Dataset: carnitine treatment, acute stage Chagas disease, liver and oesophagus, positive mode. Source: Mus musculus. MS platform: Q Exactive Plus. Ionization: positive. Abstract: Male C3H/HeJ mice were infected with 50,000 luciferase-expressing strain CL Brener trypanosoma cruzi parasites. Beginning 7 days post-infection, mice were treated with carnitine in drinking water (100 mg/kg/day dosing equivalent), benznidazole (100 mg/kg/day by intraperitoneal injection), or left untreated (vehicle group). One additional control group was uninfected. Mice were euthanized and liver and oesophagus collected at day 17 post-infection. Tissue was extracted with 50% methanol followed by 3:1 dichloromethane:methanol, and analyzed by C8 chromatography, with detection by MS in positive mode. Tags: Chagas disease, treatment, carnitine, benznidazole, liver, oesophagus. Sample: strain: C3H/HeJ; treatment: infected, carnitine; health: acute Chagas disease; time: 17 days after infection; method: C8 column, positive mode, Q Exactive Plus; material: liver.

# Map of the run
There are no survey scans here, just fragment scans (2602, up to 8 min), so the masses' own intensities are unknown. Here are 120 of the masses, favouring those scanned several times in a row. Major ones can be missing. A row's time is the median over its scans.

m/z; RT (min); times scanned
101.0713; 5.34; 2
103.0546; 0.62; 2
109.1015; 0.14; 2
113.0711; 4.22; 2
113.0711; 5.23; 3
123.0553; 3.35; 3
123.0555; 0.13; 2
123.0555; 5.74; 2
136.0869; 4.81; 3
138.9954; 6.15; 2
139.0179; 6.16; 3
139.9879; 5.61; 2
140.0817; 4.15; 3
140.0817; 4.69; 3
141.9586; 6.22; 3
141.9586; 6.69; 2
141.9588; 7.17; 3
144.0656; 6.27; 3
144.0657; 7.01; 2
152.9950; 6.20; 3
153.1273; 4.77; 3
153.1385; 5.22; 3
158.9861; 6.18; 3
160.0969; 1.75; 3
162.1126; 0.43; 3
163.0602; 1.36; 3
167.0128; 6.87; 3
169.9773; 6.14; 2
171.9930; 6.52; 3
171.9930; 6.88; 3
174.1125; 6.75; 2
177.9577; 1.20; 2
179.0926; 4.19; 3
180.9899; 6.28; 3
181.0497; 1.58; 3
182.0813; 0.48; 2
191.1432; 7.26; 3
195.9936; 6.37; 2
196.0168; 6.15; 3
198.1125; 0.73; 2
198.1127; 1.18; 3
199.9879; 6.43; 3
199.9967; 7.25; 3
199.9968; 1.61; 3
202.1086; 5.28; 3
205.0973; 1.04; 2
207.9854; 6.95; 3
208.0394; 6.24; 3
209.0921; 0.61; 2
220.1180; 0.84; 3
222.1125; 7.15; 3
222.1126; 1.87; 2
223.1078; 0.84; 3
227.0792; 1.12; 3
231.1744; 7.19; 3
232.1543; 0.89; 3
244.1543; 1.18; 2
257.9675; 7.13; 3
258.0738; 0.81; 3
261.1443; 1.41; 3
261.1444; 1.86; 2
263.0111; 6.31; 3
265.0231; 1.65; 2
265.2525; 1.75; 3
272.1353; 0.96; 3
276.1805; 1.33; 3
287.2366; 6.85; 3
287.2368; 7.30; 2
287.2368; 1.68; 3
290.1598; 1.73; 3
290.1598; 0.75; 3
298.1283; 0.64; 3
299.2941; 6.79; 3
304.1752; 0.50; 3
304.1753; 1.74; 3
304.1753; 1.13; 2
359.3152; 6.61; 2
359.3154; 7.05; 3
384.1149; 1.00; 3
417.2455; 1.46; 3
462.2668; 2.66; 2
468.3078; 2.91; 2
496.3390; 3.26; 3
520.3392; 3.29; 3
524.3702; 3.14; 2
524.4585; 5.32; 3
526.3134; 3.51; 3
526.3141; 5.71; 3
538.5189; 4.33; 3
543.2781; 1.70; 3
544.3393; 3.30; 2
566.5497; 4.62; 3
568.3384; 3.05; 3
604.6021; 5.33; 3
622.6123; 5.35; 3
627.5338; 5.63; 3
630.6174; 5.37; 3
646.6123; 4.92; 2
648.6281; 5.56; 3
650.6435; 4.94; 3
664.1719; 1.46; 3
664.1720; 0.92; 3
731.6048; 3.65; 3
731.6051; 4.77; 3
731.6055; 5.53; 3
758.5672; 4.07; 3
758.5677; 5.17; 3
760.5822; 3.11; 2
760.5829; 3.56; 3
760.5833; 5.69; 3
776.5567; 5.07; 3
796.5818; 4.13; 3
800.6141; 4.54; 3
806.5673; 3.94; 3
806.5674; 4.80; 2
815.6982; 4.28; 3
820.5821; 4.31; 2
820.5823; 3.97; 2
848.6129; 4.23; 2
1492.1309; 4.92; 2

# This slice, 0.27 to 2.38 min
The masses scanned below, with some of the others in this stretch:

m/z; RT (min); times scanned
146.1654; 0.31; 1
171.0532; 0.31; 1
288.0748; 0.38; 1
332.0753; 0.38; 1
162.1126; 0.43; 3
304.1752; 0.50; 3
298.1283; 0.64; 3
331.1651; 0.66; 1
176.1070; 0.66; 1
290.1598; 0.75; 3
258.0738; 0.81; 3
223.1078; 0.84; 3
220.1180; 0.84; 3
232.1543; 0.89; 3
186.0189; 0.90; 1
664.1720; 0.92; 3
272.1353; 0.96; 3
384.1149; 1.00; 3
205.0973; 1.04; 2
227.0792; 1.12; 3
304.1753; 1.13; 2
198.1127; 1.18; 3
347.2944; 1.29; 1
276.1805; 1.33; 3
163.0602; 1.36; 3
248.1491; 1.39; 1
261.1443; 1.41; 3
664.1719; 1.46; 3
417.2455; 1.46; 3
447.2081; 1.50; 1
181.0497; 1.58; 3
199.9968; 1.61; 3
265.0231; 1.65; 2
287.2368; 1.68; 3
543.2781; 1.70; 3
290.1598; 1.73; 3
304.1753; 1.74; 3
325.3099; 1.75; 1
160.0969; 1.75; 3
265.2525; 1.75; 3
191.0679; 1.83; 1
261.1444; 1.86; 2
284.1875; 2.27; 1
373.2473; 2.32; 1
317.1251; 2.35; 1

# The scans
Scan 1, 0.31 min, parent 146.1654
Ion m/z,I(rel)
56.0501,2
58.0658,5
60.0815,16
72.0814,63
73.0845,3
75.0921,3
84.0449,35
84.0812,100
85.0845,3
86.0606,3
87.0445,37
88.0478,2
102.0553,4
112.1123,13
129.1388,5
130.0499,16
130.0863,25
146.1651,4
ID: Composition C7H20N3+; not identified further. Much of the strong signal is not assigned to this ion.

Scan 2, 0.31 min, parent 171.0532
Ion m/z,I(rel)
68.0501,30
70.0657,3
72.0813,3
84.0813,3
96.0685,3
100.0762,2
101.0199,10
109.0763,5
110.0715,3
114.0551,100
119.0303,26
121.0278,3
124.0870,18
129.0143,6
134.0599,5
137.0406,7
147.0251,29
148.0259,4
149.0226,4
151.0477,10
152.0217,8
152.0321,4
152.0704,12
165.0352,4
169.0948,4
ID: Small ions: 114.0551 C5H8NO2+, 68.0501 C4H6N+.

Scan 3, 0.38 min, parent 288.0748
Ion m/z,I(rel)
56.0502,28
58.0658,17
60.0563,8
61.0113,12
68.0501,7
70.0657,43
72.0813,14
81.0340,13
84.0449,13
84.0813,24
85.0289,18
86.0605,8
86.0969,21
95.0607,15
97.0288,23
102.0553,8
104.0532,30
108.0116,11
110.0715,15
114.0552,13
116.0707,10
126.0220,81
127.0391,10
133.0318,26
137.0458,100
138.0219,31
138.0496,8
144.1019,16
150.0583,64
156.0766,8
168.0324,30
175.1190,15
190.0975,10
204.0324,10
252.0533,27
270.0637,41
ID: Tentative composition C8H18NO8S+. Estimated probability 0.53.
Peaks: 270.0637 = C8H16NO7S+ loss of H2O; 252.0533 = C8H14NO6S+ loss of 2 H2O; 204.0324 = C7H10NO4S+; 168.0324 = C4H10NO4S+ loss of C4H8O4; 150.0583 = C5H12NO2S+ loss of C3H6O6; 144.1019 = C7H14NO2+ loss of CH4O6S; 138.0219 = C3H8NO3S+ loss of C5H10O5; 133.0318 = C5H9O2S+ loss of C3H9NO6; 127.0391 = C6H7O3+; 126.0220 = C2H8NO3S+ loss of C6H10O5; 116.0707 = C5H10NO2+ loss of C3H8O6S; 114.0552 = C5H8NO2+; 108.0116 = C2H6NO2S+ loss of C6H12O6; 104.0532 = C4H10NS+ loss of C4H8O8; 102.0553 = C4H8NO2+ loss of C4H10O6S; 97.0288 = C5H5O2+; 86.0969 = C5H12N+; 86.0605 = C4H8NO+; 85.0289 = C4H5O2+; 84.0813 = C5H10N+; 84.0449 = C4H6NO+; 81.0340 = C5H5O+; 72.0813 = C4H10N+; 70.0657 = C4H8N+; 68.0501 = C4H6N+; 61.0113 = C2H5S+; 58.0658 = C3H8N+; 56.0502 = C3H6N+

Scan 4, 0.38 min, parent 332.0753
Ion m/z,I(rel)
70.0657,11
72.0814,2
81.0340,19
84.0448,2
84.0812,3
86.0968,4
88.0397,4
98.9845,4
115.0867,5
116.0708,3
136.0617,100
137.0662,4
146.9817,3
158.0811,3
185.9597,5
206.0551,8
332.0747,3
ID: Likely Deoxyadenosine monophosphate, Nc1ncnc2c1ncn2C1CC(O)C(COP(=O)(O)O)O1 (C10H14N5O6P, [M+H]+). Estimated probability 0.84.
Structure candidates for C10H14N5O6P [M+H]+, most likely first: Deoxyadenosine monophosphate, Nc1ncnc2c1ncn2C1CC(O)C(COP(=O)(O)O)O1 (0.84); something else (0.16)
Peaks: 332.0747 = C10H15N5O6P+ (precursor); 136.0617 = C5H6N5+ protonated adenine; 115.0867 = C5H11N2O+; 98.9845 = H4O4P+; 86.0968 = C5H12N+; 81.0340 = C5H5O+; 70.0657 = C4H8N+

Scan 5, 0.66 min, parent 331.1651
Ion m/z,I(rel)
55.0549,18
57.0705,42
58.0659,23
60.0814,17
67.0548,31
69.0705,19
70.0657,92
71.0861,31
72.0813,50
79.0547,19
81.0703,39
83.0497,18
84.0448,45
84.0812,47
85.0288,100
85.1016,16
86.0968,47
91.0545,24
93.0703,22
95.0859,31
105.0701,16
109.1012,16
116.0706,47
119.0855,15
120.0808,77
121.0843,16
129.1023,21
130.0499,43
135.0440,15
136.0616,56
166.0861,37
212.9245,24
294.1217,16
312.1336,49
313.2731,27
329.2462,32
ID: Ranked ion formulas (unconfirmed): C18H23N2O4+ 0.46. Small ions: 130.0499 C5H8NO3+, 120.0808 C8H10N+, 119.0855 C9H11+, 116.0706 C5H10NO2+, 109.1012 C8H13+, 105.0701 C8H9+, 95.0859 C7H11+, 93.0703 C7H9+, 91.0545 C7H7+, 86.0968 C5H12N+, 85.1016 C6H13+, 85.0288 C4H5O2+, 84.0812 C5H10N+, 84.0448 C4H6NO+, 83.0497 C5H7O+, 81.0703 C6H9+, 79.0547 C6H7+, 72.0813 C4H10N+, 71.0861 C5H11+, 70.0657 C4H8N+, 69.0705 C5H9+, 67.0548 C5H7+, 60.0814 C3H10N+, 58.0659 C3H8N+, 57.0705 C4H9+, 55.0549 C4H7+. Possible markers: 120.0808 (phenylalanine immonium), 91.0545 (benzyl or tropylium), 86.0968 (leucine or isoleucine immonium).

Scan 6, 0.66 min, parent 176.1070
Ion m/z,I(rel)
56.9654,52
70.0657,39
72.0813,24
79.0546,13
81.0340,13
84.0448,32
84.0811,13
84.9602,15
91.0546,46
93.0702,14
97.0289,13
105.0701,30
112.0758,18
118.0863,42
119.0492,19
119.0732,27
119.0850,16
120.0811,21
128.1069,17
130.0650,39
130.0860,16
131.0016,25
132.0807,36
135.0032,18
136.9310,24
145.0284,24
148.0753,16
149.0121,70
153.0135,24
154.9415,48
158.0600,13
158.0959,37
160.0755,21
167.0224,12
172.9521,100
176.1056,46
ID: Tentative composition C11H14NO+.

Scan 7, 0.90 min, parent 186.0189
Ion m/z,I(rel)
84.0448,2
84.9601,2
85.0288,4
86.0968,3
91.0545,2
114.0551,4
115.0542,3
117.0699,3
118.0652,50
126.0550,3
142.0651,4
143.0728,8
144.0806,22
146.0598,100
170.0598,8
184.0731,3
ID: Unassigned.

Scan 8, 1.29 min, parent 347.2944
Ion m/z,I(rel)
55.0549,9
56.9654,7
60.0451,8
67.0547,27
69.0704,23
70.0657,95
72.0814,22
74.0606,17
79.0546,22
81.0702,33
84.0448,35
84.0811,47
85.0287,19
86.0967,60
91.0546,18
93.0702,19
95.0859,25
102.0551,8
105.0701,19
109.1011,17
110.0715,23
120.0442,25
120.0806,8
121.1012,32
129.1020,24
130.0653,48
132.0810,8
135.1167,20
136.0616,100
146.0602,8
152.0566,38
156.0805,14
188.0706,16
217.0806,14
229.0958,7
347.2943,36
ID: Small ions: 135.1167 C10H15+, 132.0810 C9H10N+, 130.0653 C9H8N+, 121.1012 C9H13+, 120.0806 C8H10N+, 109.1011 C8H13+, 105.0701 C8H9+, 102.0551 C4H8NO2+, 95.0859 C7H11+, 93.0702 C7H9+, 91.0546 C7H7+, 86.0967 C5H12N+, 85.0287 C4H5O2+, 84.0811 C5H10N+, 84.0448 C4H6NO+, 81.0702 C6H9+, 79.0546 C6H7+, 74.0606 C3H8NO+, 72.0814 C4H10N+, 70.0657 C4H8N+, 69.0704 C5H9+, 67.0547 C5H7+, 60.0451 C2H6NO+, 55.0549 C4H7+. Possible markers: 130.0653 (indole methylene), 91.0546 (benzyl or tropylium), 86.0967 (leucine or isoleucine immonium).

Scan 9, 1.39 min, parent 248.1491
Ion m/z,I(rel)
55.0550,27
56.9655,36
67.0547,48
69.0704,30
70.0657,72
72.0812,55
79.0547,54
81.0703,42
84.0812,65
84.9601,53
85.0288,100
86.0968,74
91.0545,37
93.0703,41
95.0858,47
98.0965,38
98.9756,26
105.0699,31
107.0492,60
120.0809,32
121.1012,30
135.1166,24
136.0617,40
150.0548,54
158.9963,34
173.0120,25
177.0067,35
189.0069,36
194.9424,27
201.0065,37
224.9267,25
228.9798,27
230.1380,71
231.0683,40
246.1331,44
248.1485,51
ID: Tentative composition C11H22NO5+. Estimated probability 0.80.
Peaks: 248.1485 = C11H22NO5+ (precursor); 230.1380 = C11H20NO4+ loss of H2O; 150.0548 = C8H8NO2+; 136.0617 = C4H10NO4+ loss of C7H12O; 135.1166 = C10H15+; 121.1012 = C9H13+; 120.0809 = C8H10N+; 107.0492 = C7H7O+; 105.0699 = C8H9+; 98.0965 = C6H12N+ loss of C5H10O5; 95.0858 = C7H11+ loss of C4H11NO5; 93.0703 = C7H9+; 91.0545 = C7H7+; 86.0968 = C5H12N+ loss of C6H10O5; 85.0288 = C4H5O2+ loss of C7H17NO3; 84.0812 = C5H10N+ loss of C6H12O5; 81.0703 = C6H9+ loss of C5H13NO5; 79.0547 = C6H7+; 72.0812 = C4H10N+ loss of C7H12O5; 70.0657 = C4H8N+ loss of C7H14O5; 69.0704 = C5H9+ loss of C6H13NO5; 67.0547 = C5H7+ loss of C6H15NO5; 55.0550 = C4H7+ loss of C7H15NO5

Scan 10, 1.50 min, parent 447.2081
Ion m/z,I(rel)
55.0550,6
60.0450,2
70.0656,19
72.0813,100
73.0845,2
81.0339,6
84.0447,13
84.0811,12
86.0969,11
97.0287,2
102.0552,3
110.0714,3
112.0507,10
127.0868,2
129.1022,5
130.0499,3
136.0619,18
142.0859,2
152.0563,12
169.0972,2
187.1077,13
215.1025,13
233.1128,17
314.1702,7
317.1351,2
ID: Ion C18H31N4O9+, likely [M+H]+ of C18H30N4O9; structure open. This scan alone may not settle the call. Estimated probability 0.85.
Peaks: 314.1702 = C14H24N3O5+ loss of C4H7NO4; 233.1128 = C9H17N2O5+; 215.1025 = C9H15N2O4+; 187.1077 = C8H15N2O3+; 152.0563 = C4H10NO5+; 129.1022 = C6H13N2O+; 112.0507 = C4H6N3O+; 86.0969 = C5H12N+; 84.0811 = C5H10N+; 84.0447 = C4H6NO+; 81.0339 = C5H5O+; 72.0813 = C4H10N+; 70.0656 = C4H8N+; 55.0550 = C4H7+

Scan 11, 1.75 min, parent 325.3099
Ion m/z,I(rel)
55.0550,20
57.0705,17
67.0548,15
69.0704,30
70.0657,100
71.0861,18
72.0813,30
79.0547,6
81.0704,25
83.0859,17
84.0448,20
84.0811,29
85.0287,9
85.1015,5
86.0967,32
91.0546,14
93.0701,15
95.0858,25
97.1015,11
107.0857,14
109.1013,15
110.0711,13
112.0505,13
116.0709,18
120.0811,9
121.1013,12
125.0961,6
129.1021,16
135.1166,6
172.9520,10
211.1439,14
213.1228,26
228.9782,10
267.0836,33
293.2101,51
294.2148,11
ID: Small ions: 121.1013 C9H13+, 120.0811 C8H10N+, 116.0709 C5H10NO2+, 112.0505 C4H6N3O+, 110.0711 C5H8N3+, 109.1013 C8H13+, 107.0857 C8H11+, 97.1015 C7H13+, 95.0858 C7H11+, 93.0701 C7H9+, 91.0546 C7H7+, 86.0967 C5H12N+, 85.0287 C4H5O2+, 84.0811 C5H10N+, 84.0448 C4H6NO+, 83.0859 C6H11+, 81.0704 C6H9+, 79.0547 C6H7+, 72.0813 C4H10N+, 71.0861 C5H11+, 70.0657 C4H8N+, 69.0704 C5H9+, 67.0548 C5H7+, 57.0705 C4H9+, 55.0550 C4H7+. Possible markers: 86.0967 (leucine or isoleucine immonium), 84.0811 (lysine or pipecolate immonium), 84.0448 (glutamate or glutamine fragment).

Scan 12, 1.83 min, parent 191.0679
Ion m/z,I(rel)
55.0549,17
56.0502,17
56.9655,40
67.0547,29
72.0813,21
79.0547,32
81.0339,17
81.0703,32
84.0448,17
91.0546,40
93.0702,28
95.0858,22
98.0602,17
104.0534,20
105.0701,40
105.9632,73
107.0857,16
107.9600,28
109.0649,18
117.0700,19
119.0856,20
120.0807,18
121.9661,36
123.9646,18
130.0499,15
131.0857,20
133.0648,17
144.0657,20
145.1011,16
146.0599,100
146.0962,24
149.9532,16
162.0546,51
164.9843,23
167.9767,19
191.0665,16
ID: Small ions: 144.0657 C6H10NO3+, 130.0499 C5H8NO3+, 119.0856 C9H11+, 107.0857 C8H11+, 105.0701 C8H9+, 95.0858 C7H11+, 93.0702 C7H9+, 91.0546 C7H7+, 84.0448 C4H6NO+, 81.0703 C6H9+, 81.0339 C5H5O+, 79.0547 C6H7+, 72.0813 C4H10N+, 67.0547 C5H7+, 56.0502 C3H6N+, 55.0549 C4H7+. Possible markers: 91.0546 (benzyl or tropylium), 84.0448 (glutamate or glutamine fragment).

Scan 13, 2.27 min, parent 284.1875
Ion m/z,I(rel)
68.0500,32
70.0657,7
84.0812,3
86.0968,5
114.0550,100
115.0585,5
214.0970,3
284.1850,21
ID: Small ions: 114.0550 C5H8NO2+, 86.0968 C5H12N+, 70.0657 C4H8N+, 68.0500 C4H6N+.

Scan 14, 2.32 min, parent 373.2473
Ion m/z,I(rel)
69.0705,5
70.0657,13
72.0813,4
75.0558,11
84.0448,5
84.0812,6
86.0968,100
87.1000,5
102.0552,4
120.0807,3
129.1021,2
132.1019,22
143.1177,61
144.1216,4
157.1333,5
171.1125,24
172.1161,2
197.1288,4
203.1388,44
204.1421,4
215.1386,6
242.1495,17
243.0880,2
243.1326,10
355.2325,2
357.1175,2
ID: Tentative composition C17H33N4O5+. Estimated probability 0.59.
Peaks: 242.1495 = C11H20N3O3+ loss of C6H13NO2; 215.1386 = C10H19N2O3+ loss of C7H14N2O2; 203.1388 = C9H19N2O3+ loss of C8H14N2O2; 197.1288 = C10H17N2O2+ loss of C7H16N2O3; 171.1125 = C8H15N2O2+; 157.1333 = C8H17N2O+; 143.1177 = C7H15N2O+; 132.1019 = C6H14NO2+; 86.0968 = C5H12N+; 84.0812 = C5H10N+; 84.0448 = C4H6NO+; 75.0558 = C2H7N2O+; 72.0813 = C4H10N+; 70.0657 = C4H8N+; 69.0705 = C5H9+

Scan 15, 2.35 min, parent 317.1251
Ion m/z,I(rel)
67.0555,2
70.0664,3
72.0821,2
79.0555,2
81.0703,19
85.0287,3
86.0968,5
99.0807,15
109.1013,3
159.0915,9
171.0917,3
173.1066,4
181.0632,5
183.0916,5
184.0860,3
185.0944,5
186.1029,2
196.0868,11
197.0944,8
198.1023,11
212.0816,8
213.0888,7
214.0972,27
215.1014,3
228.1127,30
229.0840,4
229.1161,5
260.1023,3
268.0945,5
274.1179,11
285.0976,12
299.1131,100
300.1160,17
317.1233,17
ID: Tentative composition C15H17N4O4+. This scan alone may not settle the call. Estimated probability 0.76.
Peaks: 317.1233 = C15H17N4O4+ (precursor); 299.1131 = C15H15N4O3+ loss of H2O; 285.0976 = C14H13N4O3+ loss of CH4O; 274.1179 = C14H16N3O3+ loss of HNCO; 228.1127 = C13H14N3O+ loss of C2H3NO3; 214.0972 = C12H12N3O+ loss of C3H5NO3; 212.0816 = C12H10N3O+ loss of C3H7NO3; 198.1023 = C12H12N3+ loss of C3H5NO4; 196.0868 = C12H10N3+ loss of C3H7NO4; 183.0916 = C12H11N2+ loss of C3H6N2O4; 159.0915 = C10H11N2+ loss of C5H6N2O4; 99.0807 = C6H11O+; 86.0968 = C5H12N+; 81.0703 = C6H9+

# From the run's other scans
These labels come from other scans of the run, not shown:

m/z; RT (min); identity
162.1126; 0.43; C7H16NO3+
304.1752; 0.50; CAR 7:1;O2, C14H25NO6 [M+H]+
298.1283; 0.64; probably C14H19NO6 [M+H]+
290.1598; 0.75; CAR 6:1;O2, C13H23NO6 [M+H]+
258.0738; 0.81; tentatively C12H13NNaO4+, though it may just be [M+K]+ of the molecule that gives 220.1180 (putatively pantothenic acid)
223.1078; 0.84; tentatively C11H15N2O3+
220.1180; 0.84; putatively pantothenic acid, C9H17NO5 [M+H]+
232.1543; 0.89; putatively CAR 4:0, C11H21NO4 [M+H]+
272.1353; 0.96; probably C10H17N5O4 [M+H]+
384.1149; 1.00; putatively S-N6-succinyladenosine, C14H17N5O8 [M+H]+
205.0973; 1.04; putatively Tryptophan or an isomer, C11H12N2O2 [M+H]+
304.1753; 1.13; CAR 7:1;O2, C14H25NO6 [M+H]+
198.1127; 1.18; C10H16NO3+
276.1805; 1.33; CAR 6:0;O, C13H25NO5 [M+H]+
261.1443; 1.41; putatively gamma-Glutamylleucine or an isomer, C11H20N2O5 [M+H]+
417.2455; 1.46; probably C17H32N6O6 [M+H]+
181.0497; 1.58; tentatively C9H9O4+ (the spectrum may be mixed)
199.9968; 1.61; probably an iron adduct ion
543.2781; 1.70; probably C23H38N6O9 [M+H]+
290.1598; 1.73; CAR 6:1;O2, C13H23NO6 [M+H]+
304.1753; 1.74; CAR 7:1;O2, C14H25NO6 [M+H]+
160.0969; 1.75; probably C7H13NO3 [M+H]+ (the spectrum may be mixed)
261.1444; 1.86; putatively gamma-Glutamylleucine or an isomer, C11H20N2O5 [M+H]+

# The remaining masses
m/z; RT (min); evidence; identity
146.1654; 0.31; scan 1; probably C7H20N3+ (the spectrum may be mixed)
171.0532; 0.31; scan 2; unknown
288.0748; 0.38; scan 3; tentatively C8H18NO8S+
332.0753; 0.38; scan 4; likely Deoxyadenosine monophosphate, C10H14N5O6P [M+H]+
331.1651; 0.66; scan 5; unknown
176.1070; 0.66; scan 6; tentatively C11H14NO+
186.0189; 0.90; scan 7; unknown
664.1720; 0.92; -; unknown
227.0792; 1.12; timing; probably [M+Na]+ of the molecule that gives 205.0973 (putatively Tryptophan or an isomer)
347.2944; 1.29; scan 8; unknown
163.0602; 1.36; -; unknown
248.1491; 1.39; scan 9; tentatively C11H22NO5+
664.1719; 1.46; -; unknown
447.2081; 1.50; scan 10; probably C18H30N4O9 [M+H]+
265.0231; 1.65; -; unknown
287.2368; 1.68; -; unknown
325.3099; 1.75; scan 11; unknown
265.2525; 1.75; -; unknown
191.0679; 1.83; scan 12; unknown
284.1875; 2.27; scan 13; unknown
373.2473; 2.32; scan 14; tentatively C17H33N4O5+
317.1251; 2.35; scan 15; tentatively C15H17N4O4+

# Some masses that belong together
- At 1.04 min, 2 masses probably come from one molecule, putatively Tryptophan or an isomer (C11H12N2O2): 205.0973 [M+H]+ and 227.0792 [M+Na]+.